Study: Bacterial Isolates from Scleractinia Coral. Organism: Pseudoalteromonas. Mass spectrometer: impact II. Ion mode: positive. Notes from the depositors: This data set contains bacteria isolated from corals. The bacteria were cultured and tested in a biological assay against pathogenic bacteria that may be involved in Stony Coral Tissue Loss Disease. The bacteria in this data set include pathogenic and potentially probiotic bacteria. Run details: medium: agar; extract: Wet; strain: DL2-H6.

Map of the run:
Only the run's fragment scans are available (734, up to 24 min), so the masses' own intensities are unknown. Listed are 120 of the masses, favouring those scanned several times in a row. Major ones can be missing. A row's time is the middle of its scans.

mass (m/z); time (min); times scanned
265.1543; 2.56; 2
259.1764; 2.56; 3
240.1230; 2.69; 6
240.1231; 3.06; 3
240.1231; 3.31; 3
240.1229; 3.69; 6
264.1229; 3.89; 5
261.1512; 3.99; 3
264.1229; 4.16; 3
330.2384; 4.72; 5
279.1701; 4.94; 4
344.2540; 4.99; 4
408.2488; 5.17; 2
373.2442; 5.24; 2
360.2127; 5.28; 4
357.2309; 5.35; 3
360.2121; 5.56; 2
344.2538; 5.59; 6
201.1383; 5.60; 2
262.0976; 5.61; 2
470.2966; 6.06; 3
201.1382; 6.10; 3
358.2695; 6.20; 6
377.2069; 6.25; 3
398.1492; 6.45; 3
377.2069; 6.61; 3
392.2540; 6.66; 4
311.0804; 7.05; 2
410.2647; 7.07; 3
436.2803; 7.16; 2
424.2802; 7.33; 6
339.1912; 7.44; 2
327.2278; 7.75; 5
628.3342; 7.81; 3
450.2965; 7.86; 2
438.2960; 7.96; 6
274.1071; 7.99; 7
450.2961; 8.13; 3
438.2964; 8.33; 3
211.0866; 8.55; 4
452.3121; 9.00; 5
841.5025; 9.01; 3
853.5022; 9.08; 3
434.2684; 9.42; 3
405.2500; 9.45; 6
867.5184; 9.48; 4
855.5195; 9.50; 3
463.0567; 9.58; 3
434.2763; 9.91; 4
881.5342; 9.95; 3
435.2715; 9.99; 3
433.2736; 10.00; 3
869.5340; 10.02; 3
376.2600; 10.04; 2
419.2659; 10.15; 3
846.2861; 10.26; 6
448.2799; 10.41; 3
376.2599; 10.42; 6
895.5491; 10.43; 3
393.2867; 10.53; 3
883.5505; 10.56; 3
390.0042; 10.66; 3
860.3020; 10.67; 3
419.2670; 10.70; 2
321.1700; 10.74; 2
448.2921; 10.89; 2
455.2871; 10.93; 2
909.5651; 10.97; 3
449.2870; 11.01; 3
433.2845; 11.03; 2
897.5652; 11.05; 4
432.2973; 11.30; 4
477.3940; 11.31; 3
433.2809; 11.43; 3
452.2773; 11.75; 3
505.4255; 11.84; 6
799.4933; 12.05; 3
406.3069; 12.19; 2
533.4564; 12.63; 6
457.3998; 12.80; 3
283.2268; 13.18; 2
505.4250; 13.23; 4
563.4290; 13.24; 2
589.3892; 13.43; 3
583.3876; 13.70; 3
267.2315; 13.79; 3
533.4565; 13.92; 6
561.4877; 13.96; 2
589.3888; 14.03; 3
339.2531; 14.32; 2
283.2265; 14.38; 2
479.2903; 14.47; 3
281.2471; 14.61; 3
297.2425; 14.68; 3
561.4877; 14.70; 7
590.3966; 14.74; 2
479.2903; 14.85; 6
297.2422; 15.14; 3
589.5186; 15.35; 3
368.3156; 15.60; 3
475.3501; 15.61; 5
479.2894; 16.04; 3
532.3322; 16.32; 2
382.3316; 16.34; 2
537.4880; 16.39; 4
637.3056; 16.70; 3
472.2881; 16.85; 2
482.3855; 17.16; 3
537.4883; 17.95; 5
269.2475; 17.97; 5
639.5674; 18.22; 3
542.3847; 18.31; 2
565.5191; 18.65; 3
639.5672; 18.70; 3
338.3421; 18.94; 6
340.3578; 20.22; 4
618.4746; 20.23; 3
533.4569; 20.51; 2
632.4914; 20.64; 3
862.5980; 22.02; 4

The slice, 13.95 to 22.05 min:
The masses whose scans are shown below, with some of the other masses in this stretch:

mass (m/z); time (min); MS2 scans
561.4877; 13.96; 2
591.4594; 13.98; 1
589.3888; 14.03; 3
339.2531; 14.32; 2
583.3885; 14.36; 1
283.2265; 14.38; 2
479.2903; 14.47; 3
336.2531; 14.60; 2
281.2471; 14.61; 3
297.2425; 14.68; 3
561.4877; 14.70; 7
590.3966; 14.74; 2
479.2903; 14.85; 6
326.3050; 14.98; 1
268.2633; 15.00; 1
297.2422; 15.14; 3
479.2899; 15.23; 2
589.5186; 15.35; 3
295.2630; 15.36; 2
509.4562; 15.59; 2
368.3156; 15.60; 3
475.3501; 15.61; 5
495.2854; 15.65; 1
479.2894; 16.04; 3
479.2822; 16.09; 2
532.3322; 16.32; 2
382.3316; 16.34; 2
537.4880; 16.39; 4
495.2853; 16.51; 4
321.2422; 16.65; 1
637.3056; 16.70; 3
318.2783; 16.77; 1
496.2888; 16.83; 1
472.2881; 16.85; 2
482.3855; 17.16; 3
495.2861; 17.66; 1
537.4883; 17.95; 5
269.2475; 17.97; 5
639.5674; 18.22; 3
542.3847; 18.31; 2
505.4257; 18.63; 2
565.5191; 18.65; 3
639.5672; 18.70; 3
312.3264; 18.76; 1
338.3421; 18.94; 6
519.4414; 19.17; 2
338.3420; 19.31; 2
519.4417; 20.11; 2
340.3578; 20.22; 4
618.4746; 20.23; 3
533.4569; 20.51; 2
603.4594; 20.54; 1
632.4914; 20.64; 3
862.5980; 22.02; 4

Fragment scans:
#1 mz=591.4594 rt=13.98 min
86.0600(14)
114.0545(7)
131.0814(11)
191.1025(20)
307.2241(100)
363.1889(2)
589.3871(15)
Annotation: Low-mass fragments fit 131.0814 C5H11N2O2+, 114.0545 C5H8NO2+, 86.0600 C4H8NO+. No confident formula. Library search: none.

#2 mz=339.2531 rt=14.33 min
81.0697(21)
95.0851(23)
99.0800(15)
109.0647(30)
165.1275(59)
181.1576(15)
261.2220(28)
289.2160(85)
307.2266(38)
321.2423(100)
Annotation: Likely formula C20H34O4 ([M+H]+, ion C20H35O4+).
Peak assignments:
  m/z 81.0697 C6H9+
  m/z 95.0851 C7H11+
  m/z 99.0800 C6H11O+
  m/z 109.0647 C7H9O+
  m/z 165.1275 C11H17O+ (C9H18O3 lost)
  m/z 181.1576 C12H21O+ (C8H14O3 lost)
  m/z 261.2220 C18H29O+ (C2H6O3 lost)
  m/z 289.2160 C19H29O2+
  m/z 307.2266 C19H31O3+ (CH4O lost)
  m/z 321.2423 C20H33O3+ (H2O lost)

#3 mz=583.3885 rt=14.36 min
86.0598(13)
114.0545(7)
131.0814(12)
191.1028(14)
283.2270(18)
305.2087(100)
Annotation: Low-mass fragments fit 131.0814 C5H11N2O2+, 114.0545 C5H8NO2+, 86.0598 C4H8NO+. No confident formula. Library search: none.

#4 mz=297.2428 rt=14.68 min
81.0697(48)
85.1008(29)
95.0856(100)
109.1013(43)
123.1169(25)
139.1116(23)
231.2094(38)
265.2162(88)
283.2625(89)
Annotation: Ion formula C18H33O3+; adduct and structure open.
Peak assignments:
  m/z 81.0697 C6H9+
  m/z 85.1008 C6H13+
  m/z 95.0856 C7H11+
  m/z 109.1013 C8H13+ (C10H20O3 lost)
  m/z 123.1169 C9H15+ (C9H18O3 lost)
  m/z 139.1116 C9H15O+ (C9H18O2 lost)
  m/z 231.2094 C17H27+
  m/z 265.2162 C17H29O2+ (CH4O lost)

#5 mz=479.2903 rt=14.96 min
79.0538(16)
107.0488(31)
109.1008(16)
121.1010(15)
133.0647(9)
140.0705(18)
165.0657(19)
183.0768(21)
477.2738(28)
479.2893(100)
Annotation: Likely formula C29H38N2O4 ([M+H]+, ion C29H39N2O4+).
Ranked candidates for C29H38N2O4 [M+H]+:
  Ikarugamycin, CCC1C(C)CC2C1C=CC1C3CC=CC(=O)NCCCC4NC(=O)C(=C(O)C=CC3CC12)C4=O (0.36)
  pactamide C, CCC1CC2CC3C=CC=CC(=O)NCCCC4NC(=O)C(=C4O)C(=O)C=CC=CCC3C2C1C (0.13)
  other (0.51)
Peak assignments:
  m/z 79.0538 C6H7+
  m/z 107.0488 C7H7O+
  m/z 109.1008 C8H13+
  m/z 121.1010 C9H13+
  m/z 133.0647 C9H9O+
  m/z 140.0705 C7H10NO2+
  m/z 165.0657 C8H9N2O2+
  m/z 183.0768 C8H11N2O3+
  m/z 479.2893 precursor

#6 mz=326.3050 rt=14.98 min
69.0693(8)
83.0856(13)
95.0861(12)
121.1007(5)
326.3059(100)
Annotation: Ion formula C20H40NO2+; adduct and structure open.
Peak assignments:
  m/z 69.0693 C5H9+
  m/z 83.0856 C6H11+
  m/z 95.0861 C7H11+
  m/z 121.1007 C9H13+
  m/z 326.3059 precursor

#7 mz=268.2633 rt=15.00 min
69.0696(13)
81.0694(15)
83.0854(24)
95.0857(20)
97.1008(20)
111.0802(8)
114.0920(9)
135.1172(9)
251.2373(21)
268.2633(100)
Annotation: Ion formula C17H34NO+; adduct and structure open.
Peak assignments:
  m/z 69.0696 C5H9+ (C12H25NO lost)
  m/z 81.0694 C6H9+ (C11H25NO lost)
  m/z 83.0854 C6H11+ (C11H23NO lost)
  m/z 95.0857 C7H11+ (C10H23NO lost)
  m/z 97.1008 C7H13+ (C10H21NO lost)
  m/z 111.0802 C7H11O+ (C10H23N lost)
  m/z 114.0920 C6H12NO+ (C11H22 lost)
  m/z 135.1172 C10H15+
  m/z 251.2373 C17H31O+ (NH3 lost)
  m/z 268.2633 precursor

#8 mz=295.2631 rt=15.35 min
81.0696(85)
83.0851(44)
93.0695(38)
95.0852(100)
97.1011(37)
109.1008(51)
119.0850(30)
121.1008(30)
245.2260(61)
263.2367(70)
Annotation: Ion formula C19H35O2+; adduct and structure open. Likely class: Fatty Acyls.
Peak assignments:
  m/z 81.0696 C6H9+
  m/z 83.0851 C6H11+
  m/z 93.0695 C7H9+
  m/z 95.0852 C7H11+
  m/z 97.1011 C7H13+ (C12H22O2 lost)
  m/z 109.1008 C8H13+ (C11H22O2 lost)
  m/z 119.0850 C9H11+
  m/z 121.1008 C9H13+ (C10H22O2 lost)
  m/z 245.2260 C18H29+
  m/z 263.2367 C18H31O+ (CH4O lost)

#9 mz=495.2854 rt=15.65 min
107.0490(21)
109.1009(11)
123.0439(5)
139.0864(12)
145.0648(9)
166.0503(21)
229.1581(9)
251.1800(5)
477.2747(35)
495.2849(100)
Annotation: Likely formula C29H38N2O5 ([M+H]+, ion C29H39N2O5+).
Peak assignments:
  m/z 107.0490 C7H7O+
  m/z 109.1009 C8H13+
  m/z 123.0439 C7H7O2+
  m/z 139.0864 C7H11N2O+
  m/z 145.0648 C10H9O+
  m/z 166.0503 C8H8NO3+
  m/z 229.1581 C16H21O+
  m/z 251.1800 C19H23+
  m/z 477.2747 C29H37N2O4+ (H2O lost)
  m/z 495.2849 precursor

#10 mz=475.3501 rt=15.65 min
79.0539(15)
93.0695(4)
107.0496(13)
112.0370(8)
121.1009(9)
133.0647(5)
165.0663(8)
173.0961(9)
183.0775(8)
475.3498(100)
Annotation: Likely formula C26H48N2O4 ([M+Na]+, ion C26H48N2NaO4+).
Peak assignments:
  m/z 79.0539 C6H7+
  m/z 93.0695 C7H9+
  m/z 107.0496 C7H7O+
  m/z 112.0370 C3H7NNaO2+
  m/z 121.1009 C9H13+
  m/z 133.0647 C9H9O+
  m/z 173.0961 C12H13O+
  m/z 475.3498 precursor

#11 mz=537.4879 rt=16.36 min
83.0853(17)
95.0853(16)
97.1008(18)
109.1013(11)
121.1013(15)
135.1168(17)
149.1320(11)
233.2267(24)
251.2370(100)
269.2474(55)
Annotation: Ion formula C34H65O4+; adduct and structure open. Likely class: Fatty Acyls.
Peak assignments:
  m/z 83.0853 C6H11+
  m/z 95.0853 C7H11+
  m/z 97.1008 C7H13+
  m/z 109.1013 C8H13+
  m/z 121.1013 C9H13+
  m/z 135.1168 C10H15+
  m/z 149.1320 C11H17+
  m/z 233.2267 C17H29+
  m/z 251.2370 C17H31O+
  m/z 269.2474 C17H33O2+

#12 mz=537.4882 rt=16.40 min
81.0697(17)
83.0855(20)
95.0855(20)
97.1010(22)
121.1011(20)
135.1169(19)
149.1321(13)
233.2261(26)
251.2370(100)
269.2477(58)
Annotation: Ion formula C34H65O4+; adduct and structure open. Likely class: Fatty Acyls.
Peak assignments:
  m/z 81.0697 C6H9+
  m/z 83.0855 C6H11+
  m/z 95.0855 C7H11+
  m/z 97.1010 C7H13+
  m/z 121.1011 C9H13+
  m/z 135.1169 C10H15+
  m/z 149.1321 C11H17+
  m/z 233.2261 C17H29+
  m/z 251.2370 C17H31O+
  m/z 269.2477 C17H33O2+

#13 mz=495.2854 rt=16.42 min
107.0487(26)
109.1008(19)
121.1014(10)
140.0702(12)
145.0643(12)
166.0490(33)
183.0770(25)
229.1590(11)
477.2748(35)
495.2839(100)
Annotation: Likely formula C29H38N2O5 ([M+H]+, ion C29H39N2O5+).
Ranked candidates for C29H38N2O5 [M+H]+:
  Ikarugamycin epoxide, CCC1C(C)CC2C3CC4C=CC(O)=C5C(=O)NC(CCCNC(=O)C=CCC4C3C3OC3C12)C5=O (0.29)
  Xanthobaccin C, CCC1CC2CC3C4CC=CC(=O)NCCCC5NC(=O)C(=C5O)C(=O)C=CC4CC(=O)C3C2C1C (0.05)
  other (0.66)
Peak assignments:
  m/z 107.0487 C7H7O+
  m/z 109.1008 C8H13+
  m/z 121.1014 C9H13+
  m/z 140.0702 C7H10NO2+
  m/z 145.0643 C10H9O+
  m/z 166.0490 C8H8NO3+
  m/z 183.0770 C8H11N2O3+
  m/z 229.1590 C16H21O+
  m/z 477.2748 C29H37N2O4+ (H2O lost)
  m/z 495.2839 precursor

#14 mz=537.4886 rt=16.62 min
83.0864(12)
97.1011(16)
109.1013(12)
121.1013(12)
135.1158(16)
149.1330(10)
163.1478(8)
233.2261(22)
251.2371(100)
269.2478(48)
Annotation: Ion formula C34H65O4+; adduct and structure open. Likely class: Fatty Acyls.
Peak assignments:
  m/z 83.0864 C6H11+
  m/z 97.1011 C7H13+
  m/z 109.1013 C8H13+
  m/z 121.1013 C9H13+
  m/z 135.1158 C10H15+
  m/z 149.1330 C11H17+
  m/z 163.1478 C12H19+
  m/z 233.2261 C17H29+
  m/z 251.2371 C17H31O+
  m/z 269.2478 C17H33O2+

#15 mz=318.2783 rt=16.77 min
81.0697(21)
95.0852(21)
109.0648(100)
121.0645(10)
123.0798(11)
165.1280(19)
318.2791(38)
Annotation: Ion formula probably C21H36NO+.
Peak assignments:
  m/z 81.0697 C6H9+
  m/z 95.0852 C7H11+
  m/z 109.0648 C7H9O+
  m/z 121.0645 C8H9O+ (C13H27N lost)
  m/z 123.0798 C8H11O+ (C13H25N lost)
  m/z 165.1280 C11H17O+ (C10H19N lost)
  m/z 318.2791 precursor

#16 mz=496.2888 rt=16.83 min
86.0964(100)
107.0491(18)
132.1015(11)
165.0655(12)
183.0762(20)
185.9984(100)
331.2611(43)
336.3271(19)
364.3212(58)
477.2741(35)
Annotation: Low-mass fragments fit 86.0964 C5H12N+. Possible markers: 86.0964 (leucine or isoleucine immonium). No confident formula. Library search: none.

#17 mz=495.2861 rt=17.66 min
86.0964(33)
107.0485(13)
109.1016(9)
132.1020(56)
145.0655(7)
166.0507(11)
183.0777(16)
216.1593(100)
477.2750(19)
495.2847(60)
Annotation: Formula C29H38N2O5 ([M+H]+), rings plus double bonds: 12. No structure assigned.
Peak assignments:
  m/z 86.0964 C5H12N+
  m/z 107.0485 C7H7O+
  m/z 109.1016 C8H13+
  m/z 132.1020 C6H14NO2+
  m/z 145.0655 C10H9O+
  m/z 166.0507 C8H8NO3+
  m/z 216.1593 C11H22NO3+
  m/z 477.2750 C29H37N2O4+ (H2O lost)
  m/z 495.2847 precursor

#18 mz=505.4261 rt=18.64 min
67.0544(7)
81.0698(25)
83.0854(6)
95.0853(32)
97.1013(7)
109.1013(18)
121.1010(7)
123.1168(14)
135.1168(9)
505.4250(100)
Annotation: Level 3: related to the [M+H]+ ion of Protopanaxatriol, CC(C)=CCCC(C)(O)C1CCC2(C)C1C(O)CC1C3(C)CCC(O)C(C)(C)C3C(O)CC12C, with +C2H4 (+28.0313 Da). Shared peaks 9, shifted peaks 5. Likely C32H56O4, observed as [M+H]+. The link is tentative.
Peak assignments:
  m/z 67.0544 C5H7+
  m/z 81.0698 C6H9+
  m/z 83.0854 C6H11+
  m/z 95.0853 C7H11+
  m/z 97.1013 C7H13+
  m/z 109.1013 C8H13+
  m/z 121.1010 C9H13+
  m/z 123.1168 C9H15+
  m/z 135.1168 C10H15+
  m/z 505.4250 precursor

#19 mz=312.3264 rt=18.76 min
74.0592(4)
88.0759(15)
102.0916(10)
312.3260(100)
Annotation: Likely formula C20H41NO ([M+H]+, ion C20H42NO+).
Ranked candidates for C20H41NO [M+H]+:
  Icosanamide, CCCCCCCCCCCCCCCCCCCC(N)=O (0.46)
  other (0.54)
Peak assignments:
  m/z 74.0592 C3H8NO+
  m/z 88.0759 C4H10NO+
  m/z 102.0916 C5H12NO+
  m/z 312.3260 precursor

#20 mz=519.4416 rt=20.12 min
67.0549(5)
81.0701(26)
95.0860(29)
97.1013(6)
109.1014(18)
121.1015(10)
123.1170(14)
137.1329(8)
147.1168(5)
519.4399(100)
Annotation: Ion formula probably C33H59O4+.
Peak assignments:
  m/z 67.0549 C5H7+
  m/z 81.0701 C6H9+
  m/z 95.0860 C7H11+
  m/z 97.1013 C7H13+
  m/z 109.1014 C8H13+
  m/z 121.1015 C9H13+
  m/z 123.1170 C9H15+
  m/z 137.1329 C10H17+
  m/z 147.1168 C11H15+
  m/z 519.4399 precursor

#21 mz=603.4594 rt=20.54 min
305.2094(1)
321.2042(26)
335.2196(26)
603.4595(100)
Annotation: Ion formula probably C35H64NaO6+.

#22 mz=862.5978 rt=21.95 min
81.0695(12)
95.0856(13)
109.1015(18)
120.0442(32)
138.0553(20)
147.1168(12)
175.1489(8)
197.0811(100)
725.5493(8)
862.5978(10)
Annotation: Low-mass fragments fit 147.1168 C11H15+, 138.0553 C7H8NO2+, 109.1015 C8H13+, 95.0856 C7H11+, 81.0695 C6H9+. No confident formula. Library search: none.

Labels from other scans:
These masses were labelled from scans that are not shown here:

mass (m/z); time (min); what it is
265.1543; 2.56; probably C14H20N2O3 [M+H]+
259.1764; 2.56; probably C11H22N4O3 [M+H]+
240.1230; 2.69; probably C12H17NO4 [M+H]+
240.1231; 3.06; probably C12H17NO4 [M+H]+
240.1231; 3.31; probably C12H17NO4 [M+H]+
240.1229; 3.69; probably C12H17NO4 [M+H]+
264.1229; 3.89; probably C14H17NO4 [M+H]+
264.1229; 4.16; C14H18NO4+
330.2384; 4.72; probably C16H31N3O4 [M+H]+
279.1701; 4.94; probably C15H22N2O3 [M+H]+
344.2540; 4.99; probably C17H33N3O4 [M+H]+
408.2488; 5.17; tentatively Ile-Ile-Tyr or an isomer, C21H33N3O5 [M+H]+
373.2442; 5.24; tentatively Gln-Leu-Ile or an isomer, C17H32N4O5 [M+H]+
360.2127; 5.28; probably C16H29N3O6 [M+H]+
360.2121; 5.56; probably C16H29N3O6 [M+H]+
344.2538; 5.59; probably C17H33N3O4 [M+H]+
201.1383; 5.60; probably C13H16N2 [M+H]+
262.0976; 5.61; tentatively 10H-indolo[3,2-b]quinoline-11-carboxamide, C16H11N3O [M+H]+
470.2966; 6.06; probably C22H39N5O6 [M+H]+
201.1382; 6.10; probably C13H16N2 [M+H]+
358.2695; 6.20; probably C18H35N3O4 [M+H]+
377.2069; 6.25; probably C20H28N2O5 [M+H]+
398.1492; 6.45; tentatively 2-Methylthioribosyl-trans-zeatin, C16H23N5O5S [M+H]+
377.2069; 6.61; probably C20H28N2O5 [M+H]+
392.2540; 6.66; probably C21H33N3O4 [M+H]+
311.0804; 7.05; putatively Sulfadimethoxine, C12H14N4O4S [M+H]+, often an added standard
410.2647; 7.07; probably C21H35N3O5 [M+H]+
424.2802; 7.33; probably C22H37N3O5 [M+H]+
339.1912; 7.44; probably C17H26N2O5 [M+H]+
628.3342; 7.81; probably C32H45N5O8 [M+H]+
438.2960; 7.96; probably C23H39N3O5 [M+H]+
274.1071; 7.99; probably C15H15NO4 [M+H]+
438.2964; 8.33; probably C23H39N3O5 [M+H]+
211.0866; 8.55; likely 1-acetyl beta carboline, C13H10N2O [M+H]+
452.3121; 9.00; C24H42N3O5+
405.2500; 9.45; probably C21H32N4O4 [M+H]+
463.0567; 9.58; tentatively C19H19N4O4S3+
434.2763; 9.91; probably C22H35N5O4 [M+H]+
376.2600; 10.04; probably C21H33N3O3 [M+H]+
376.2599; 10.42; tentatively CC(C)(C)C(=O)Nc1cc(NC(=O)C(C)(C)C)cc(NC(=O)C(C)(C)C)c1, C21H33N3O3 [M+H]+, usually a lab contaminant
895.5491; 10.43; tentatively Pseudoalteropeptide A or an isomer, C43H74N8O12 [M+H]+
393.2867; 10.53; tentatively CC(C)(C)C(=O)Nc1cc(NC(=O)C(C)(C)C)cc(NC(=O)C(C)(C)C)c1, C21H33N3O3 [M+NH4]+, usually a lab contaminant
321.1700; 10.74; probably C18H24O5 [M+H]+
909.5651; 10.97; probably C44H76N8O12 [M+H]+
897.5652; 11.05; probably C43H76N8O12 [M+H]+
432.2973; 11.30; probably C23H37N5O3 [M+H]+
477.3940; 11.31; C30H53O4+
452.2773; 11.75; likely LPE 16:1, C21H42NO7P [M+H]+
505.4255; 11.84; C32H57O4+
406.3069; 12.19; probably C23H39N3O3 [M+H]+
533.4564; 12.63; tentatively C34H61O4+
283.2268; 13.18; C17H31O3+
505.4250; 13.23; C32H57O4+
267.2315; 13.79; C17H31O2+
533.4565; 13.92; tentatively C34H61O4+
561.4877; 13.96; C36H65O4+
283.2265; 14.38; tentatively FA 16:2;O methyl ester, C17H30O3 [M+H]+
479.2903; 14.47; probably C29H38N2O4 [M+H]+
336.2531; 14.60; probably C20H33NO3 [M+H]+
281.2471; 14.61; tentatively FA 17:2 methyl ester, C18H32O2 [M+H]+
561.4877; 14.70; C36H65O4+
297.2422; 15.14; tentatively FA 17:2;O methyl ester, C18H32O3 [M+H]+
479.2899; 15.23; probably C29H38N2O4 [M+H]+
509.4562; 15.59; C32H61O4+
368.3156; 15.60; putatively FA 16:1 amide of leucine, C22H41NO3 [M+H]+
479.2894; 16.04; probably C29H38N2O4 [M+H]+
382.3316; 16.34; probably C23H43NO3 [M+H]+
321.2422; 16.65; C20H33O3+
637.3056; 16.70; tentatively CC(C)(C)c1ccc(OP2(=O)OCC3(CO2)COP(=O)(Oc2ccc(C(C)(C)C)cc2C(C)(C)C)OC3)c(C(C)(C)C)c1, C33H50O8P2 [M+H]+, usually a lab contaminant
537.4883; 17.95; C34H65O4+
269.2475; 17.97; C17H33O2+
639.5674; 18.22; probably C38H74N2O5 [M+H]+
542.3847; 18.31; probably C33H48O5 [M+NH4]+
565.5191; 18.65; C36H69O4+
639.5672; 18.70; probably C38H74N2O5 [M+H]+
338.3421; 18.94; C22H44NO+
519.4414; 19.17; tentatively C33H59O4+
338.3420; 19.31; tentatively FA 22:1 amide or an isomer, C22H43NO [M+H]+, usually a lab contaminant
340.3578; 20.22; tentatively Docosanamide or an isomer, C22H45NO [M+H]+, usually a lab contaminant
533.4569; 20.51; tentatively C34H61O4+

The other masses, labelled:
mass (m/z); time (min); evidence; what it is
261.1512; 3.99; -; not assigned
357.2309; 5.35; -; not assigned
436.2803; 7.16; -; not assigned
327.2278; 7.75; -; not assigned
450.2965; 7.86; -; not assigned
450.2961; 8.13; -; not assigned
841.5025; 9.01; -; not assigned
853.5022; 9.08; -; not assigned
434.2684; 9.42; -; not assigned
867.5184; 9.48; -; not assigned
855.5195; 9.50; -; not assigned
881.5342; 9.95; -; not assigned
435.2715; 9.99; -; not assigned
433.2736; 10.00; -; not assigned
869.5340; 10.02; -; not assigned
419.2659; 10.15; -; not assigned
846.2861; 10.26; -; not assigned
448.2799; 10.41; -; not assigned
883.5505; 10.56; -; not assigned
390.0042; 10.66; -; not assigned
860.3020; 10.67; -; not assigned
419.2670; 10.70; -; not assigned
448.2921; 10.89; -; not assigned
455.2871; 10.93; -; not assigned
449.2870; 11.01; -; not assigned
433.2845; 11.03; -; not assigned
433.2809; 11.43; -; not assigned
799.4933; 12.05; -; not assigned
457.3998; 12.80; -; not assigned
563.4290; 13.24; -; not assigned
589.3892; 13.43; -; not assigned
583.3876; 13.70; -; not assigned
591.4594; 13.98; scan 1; not assigned
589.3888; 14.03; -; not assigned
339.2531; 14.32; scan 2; probably C20H34O4 [M+H]+
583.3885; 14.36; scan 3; not assigned
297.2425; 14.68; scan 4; C18H33O3+
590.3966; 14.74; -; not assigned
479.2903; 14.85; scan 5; probably C29H38N2O4 [M+H]+
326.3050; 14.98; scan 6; C20H40NO2+
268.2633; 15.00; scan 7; C17H34NO+
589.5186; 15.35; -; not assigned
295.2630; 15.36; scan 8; C19H35O2+
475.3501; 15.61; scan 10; probably C26H48N2O4 [M+Na]+
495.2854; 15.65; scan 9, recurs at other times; probably C29H38N2O5 [M+H]+ (perhaps background, or a peak's tail)
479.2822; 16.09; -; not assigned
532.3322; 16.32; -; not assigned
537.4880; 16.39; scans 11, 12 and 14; C34H65O4+
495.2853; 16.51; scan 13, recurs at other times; probably C29H38N2O5 [M+H]+ (perhaps background, or a peak's tail)
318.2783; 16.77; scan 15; tentatively C21H36NO+
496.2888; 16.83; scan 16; not assigned
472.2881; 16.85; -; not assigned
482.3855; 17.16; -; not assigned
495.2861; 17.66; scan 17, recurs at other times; probably C29H38N2O5 [M+H]+ (perhaps background, or a peak's tail)
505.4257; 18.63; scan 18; probably C32H56O4 [M+H]+
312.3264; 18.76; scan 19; probably C20H41NO [M+H]+
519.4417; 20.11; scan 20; tentatively C33H59O4+
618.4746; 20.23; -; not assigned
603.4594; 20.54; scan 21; tentatively C35H64NaO6+
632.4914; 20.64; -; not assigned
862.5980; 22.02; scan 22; not assigned